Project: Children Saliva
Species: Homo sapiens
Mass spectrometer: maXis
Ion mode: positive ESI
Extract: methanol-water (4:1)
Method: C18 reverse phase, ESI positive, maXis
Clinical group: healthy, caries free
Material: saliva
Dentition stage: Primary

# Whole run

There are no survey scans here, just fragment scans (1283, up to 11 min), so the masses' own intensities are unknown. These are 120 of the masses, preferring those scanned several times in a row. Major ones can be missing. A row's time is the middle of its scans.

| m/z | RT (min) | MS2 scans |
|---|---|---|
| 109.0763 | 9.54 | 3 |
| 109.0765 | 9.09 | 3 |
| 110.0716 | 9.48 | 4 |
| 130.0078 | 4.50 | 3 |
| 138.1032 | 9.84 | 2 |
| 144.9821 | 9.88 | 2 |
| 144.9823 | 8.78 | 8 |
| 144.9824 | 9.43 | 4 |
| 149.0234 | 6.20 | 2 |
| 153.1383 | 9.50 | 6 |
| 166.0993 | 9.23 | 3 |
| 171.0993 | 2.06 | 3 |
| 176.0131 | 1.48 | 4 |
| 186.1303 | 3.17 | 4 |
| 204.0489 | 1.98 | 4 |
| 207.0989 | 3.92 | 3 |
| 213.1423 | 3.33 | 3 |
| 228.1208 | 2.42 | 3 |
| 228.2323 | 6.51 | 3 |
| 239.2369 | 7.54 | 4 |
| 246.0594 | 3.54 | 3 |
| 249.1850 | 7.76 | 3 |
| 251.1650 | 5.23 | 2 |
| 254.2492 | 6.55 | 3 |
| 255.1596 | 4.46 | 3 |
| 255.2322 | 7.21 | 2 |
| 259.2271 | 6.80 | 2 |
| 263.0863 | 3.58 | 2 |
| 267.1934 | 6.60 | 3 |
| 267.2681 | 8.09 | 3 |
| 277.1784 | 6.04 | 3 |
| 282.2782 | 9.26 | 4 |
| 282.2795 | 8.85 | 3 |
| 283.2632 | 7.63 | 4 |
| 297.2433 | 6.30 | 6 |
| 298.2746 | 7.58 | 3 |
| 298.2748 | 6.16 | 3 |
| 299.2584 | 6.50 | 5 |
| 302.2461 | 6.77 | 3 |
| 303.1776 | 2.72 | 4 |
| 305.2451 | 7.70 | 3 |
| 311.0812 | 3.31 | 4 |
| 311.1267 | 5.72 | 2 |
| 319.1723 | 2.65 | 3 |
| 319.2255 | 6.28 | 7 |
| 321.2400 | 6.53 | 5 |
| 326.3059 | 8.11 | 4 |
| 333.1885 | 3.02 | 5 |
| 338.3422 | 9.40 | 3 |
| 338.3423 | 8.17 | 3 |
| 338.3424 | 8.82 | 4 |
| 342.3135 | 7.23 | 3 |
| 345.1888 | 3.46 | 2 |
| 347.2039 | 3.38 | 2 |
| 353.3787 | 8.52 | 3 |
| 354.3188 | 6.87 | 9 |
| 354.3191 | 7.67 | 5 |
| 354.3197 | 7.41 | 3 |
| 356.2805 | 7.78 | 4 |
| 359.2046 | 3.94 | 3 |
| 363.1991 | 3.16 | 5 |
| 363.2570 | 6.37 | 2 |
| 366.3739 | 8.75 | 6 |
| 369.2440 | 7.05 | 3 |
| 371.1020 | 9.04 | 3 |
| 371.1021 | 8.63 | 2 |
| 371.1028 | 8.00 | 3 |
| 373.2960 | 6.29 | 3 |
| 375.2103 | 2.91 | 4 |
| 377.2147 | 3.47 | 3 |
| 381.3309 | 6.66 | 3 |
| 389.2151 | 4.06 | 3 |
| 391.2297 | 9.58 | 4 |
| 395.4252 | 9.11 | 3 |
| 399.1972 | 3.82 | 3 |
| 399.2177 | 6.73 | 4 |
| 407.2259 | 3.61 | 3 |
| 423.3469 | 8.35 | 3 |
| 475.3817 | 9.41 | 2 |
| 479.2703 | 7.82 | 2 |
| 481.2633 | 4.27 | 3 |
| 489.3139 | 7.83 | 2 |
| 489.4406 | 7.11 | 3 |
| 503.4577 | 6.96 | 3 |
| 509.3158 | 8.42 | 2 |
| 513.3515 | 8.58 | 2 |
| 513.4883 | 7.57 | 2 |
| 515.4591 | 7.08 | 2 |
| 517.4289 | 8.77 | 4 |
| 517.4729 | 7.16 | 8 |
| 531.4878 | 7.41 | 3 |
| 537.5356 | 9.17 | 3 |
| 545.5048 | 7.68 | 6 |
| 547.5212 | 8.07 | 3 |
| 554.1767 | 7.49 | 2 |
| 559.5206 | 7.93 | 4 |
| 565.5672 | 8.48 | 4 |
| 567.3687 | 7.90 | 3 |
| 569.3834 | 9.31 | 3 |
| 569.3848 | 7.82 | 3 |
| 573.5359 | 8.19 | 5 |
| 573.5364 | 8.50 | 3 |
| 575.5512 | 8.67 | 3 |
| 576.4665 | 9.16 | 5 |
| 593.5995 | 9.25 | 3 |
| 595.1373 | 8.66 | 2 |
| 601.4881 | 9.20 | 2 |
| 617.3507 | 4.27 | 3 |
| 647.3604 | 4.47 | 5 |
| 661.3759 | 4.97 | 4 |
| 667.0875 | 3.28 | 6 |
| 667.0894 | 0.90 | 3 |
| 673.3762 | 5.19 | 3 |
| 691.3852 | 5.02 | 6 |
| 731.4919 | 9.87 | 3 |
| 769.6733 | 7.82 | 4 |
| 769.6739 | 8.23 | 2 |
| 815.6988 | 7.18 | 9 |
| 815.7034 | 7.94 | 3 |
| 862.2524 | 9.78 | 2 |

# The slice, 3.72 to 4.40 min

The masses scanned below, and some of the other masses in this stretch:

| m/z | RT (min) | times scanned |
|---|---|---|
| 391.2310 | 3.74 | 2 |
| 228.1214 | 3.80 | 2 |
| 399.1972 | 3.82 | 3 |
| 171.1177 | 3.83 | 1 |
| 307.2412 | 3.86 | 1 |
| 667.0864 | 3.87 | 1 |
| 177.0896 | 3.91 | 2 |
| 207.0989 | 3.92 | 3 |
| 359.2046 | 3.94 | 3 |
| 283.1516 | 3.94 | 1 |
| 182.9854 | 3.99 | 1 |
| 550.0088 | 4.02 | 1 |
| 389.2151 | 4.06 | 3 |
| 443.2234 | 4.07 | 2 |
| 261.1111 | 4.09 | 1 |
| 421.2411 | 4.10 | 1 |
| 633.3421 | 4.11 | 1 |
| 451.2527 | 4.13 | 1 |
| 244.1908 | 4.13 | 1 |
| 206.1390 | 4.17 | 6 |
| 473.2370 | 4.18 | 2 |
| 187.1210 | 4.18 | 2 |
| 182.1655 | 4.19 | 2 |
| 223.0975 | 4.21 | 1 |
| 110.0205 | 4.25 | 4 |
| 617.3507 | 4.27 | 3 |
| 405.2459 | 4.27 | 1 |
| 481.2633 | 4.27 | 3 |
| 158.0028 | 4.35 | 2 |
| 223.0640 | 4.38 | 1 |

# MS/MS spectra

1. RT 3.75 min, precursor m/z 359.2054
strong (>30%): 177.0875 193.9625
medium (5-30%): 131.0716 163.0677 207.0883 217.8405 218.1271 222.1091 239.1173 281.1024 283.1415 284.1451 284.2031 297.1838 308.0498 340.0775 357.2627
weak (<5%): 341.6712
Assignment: Tentative composition C14H27N6O5+. A better scan would help confirm this.

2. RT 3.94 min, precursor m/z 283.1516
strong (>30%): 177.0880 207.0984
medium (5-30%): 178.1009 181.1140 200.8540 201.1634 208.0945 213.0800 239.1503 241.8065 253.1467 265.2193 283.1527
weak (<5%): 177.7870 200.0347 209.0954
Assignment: Tentative composition C11H19N6O3+. Possibly formed in the source.

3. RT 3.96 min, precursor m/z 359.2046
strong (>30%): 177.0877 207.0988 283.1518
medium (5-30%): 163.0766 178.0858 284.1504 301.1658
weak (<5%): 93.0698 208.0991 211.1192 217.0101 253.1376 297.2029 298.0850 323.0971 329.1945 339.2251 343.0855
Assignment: Composition C14H27N6O5+; not identified further. Class: Organonitrogen compounds.

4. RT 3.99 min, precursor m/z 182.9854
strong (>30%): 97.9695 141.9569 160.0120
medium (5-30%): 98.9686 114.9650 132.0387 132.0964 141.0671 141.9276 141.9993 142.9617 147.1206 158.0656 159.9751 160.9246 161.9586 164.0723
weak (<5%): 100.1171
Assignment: Reads as inorganic or metal-containing ion. A better scan would help confirm this.

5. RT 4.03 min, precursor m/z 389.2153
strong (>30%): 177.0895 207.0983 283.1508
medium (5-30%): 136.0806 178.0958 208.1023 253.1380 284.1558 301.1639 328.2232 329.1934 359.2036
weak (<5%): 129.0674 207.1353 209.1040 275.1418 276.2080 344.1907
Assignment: Losses from the precursor: CH2O to 359.2036. Likely formula C15H28N6O6 ([M+H]+, ion C15H29N6O6+).
Possible structures for C15H28N6O6 [M+H]+ (probability): COCN(COC)c1nc(N(COC)COC)nc(N2COC(C)OC2)n1 (9%); COCN(CC=O)c1nc(N(COC)COC)nc(N(COC)COC)n1 (6%); other (85%)

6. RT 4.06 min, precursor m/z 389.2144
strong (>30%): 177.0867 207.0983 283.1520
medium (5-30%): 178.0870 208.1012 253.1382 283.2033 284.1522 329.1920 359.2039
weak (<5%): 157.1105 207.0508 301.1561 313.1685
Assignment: Losses from the precursor: CH2O to 359.2039. Likely formula C15H28N6O6 ([M+H]+, ion C15H29N6O6+).
Possible structures for C15H28N6O6 [M+H]+ (probability): COCN(COC)c1nc(N(COC)COC)nc(N2COC(C)OC2)n1 (9%); COCN(CC=O)c1nc(N(COC)COC)nc(N(COC)COC)n1 (6%); other (85%)

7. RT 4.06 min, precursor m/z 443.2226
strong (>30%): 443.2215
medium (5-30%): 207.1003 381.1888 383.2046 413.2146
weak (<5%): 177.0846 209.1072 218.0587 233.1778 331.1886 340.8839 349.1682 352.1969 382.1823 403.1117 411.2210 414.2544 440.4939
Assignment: Composition C16H32N6NaO7+; not identified further. A better scan would help confirm this.

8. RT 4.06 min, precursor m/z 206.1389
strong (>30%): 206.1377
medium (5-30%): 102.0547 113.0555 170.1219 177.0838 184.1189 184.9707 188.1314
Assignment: Tentative composition C9H20NO4+.

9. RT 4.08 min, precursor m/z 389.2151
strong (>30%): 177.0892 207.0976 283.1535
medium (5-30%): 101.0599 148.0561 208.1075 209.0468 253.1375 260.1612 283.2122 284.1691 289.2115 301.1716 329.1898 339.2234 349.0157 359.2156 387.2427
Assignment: Likely formula C15H28N6O6 ([M+H]+, ion C15H29N6O6+).
Possible structures for C15H28N6O6 [M+H]+ (probability): COCN(COC)c1nc(N(COC)COC)nc(N2COC(C)OC2)n1 (9%); COCN(CC=O)c1nc(N(COC)COC)nc(N(COC)COC)n1 (6%); other (85%)

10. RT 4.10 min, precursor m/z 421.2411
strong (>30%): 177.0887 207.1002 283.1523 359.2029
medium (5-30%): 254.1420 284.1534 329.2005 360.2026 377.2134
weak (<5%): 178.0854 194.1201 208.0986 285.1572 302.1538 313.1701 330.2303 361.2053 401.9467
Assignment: Likely COCOCN(COC)c1nc(N(COC)COC)nc(N(COC)COC)n1 (C16H32N6O7, [M+H]+). Class: Organonitrogen compounds.
Possible structures for C16H32N6O7 [M+H]+ (probability): COCOCN(COC)c1nc(N(COC)COC)nc(N(COC)COC)n1 (72%); other (28%)

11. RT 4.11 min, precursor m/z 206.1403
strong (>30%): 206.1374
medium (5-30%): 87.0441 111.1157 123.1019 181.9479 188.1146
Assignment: Tentative composition C9H20NO4+. A better scan would help confirm this.

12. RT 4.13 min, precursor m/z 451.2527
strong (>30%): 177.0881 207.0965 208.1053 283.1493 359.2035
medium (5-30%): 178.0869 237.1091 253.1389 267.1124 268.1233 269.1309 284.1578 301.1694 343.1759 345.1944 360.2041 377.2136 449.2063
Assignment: Tentative composition C17H35N6O8+.
Possible structures for C17H34N6O8 [M+H]+ (probability): COCOCN(COC)c1nc(N(COC)COC)nc(N(COC)COCOC)n1 (16%); other (84%)

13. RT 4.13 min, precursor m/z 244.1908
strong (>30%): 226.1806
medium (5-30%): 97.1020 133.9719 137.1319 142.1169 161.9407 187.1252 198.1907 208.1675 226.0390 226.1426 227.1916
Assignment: Composition C13H26NO3+; not identified further.

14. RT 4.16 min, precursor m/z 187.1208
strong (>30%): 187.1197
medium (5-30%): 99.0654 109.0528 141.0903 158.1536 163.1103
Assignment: Composition C10H16N2Na+; not identified further. This ion alone may not settle the call.

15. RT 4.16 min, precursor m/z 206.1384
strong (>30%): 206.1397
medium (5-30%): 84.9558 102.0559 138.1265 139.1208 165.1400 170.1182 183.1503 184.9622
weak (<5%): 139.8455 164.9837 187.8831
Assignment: Tentative composition C9H20NO4+. A better scan would help confirm this.

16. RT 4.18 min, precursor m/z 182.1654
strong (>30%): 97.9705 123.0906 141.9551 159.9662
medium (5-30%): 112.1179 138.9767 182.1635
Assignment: Losses from the precursor: C3H9N to 123.0906. Composition C10H20N3+; not identified further. This ion alone may not settle the call. Much of the strong signal is not assigned to this ion.

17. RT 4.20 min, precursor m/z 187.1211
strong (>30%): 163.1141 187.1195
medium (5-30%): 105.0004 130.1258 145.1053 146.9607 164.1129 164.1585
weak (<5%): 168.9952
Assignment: Composition C10H16N2Na+; not identified further. This ion alone may not settle the call.

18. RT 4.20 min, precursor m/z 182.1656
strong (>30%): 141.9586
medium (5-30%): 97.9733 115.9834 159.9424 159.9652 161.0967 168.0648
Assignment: Tentative composition C10H20N3+. This ion alone may not settle the call. Much of the strong signal is not assigned to this ion.

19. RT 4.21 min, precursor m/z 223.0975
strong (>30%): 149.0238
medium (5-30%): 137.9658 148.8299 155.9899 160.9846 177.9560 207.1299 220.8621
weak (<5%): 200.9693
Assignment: Tentatively Diethyl phthalate, CCOC(=O)c1ccccc1C(=O)OCC (C12H14O4, [M+H]+).
Possible structures for C12H14O4 [M+H]+ (probability): Diethyl phthalate, CCOC(=O)c1ccccc1C(=O)OCC (56%); Monobutyl phthalate, CCCCOC(=O)c1ccccc1C(=O)O (14%); other (30%)

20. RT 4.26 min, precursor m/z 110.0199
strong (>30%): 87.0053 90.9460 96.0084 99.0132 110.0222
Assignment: Reads as inorganic or metal-containing ion. A better scan would help confirm this.

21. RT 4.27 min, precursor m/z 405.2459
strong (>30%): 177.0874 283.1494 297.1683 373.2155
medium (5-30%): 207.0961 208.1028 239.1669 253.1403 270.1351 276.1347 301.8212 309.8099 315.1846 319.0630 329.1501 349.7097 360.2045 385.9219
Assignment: Tentative composition C16H33N6O6+. A better scan would help confirm this.
Possible structures for C16H32N6O6 [M+H]+ (probability): CCOCN(COC)c1nc(N(COC)COC)nc(N(COC)COC)n1 (24%); other (76%)

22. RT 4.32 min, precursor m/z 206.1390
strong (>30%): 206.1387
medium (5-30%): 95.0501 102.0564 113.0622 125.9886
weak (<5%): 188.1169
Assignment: Tentative composition C9H20NO4+.

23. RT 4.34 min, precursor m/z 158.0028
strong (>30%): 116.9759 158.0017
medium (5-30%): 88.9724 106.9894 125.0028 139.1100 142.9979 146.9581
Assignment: Reads as inorganic or metal-containing ion. A better scan would help confirm this.

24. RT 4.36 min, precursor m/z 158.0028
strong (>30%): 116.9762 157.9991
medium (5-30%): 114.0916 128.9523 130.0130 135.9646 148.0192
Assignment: Reads as inorganic or metal-containing ion. A better scan would help confirm this.

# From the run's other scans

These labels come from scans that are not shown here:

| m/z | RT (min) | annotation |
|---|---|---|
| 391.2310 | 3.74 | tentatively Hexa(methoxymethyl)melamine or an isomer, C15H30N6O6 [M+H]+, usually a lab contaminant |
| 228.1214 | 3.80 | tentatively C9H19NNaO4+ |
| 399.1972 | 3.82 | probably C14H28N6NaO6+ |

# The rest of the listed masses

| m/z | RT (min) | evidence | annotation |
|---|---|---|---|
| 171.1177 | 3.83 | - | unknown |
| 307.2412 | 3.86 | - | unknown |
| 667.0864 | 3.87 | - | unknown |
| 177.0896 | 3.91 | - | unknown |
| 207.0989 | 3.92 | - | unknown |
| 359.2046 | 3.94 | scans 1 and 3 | tentatively C14H27N6O5+ |
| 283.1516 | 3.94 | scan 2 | tentatively C11H19N6O3+ |
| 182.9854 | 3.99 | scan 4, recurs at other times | probably an inorganic or metal-containing ion (perhaps background, or a peak's tail) |
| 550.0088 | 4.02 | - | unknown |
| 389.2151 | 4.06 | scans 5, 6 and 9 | probably C15H28N6O6 [M+H]+ |
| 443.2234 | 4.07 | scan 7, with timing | probably [M+Na]+ of the molecule that gives 421.2411 (likely COCOCN(COC)c1nc(N(COC)COC)nc(N(COC)COC)n1), usually a lab contaminant |
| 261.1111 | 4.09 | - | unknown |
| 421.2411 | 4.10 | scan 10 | likely COCOCN(COC)c1nc(N(COC)COC)nc(N(COC)COC)n1, C16H32N6O7 [M+H]+, usually a lab contaminant |
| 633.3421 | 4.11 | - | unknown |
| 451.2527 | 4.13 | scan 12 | tentatively C17H35N6O8+ |
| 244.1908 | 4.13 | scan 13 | C13H26NO3+ |
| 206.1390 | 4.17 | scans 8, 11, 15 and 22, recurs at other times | tentatively C9H20NO4+ (perhaps background, or a peak's tail) |
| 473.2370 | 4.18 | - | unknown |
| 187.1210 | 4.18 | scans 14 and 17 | probably C10H16N2Na+ |
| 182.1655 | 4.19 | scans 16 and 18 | probably C10H20N3+ (the spectrum may be mixed) |
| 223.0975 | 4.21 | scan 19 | tentatively Diethyl phthalate, C12H14O4 [M+H]+, usually a lab contaminant |
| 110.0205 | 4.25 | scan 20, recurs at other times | probably an inorganic or metal-containing ion (perhaps background, or a peak's tail) |
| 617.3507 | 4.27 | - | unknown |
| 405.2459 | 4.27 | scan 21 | tentatively C16H33N6O6+ |
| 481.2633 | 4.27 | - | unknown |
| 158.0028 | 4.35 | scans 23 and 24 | probably an inorganic or metal-containing ion |
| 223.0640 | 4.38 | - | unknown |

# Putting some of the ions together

- At 4.10 min, 2 masses probably come from one molecule, likely COCOCN(COC)c1nc(N(COC)COC)nc(N(COC)COC)n1 (C16H32N6O7), usually a lab contaminant: 421.2411 [M+H]+ and 443.2234 [M+Na]+.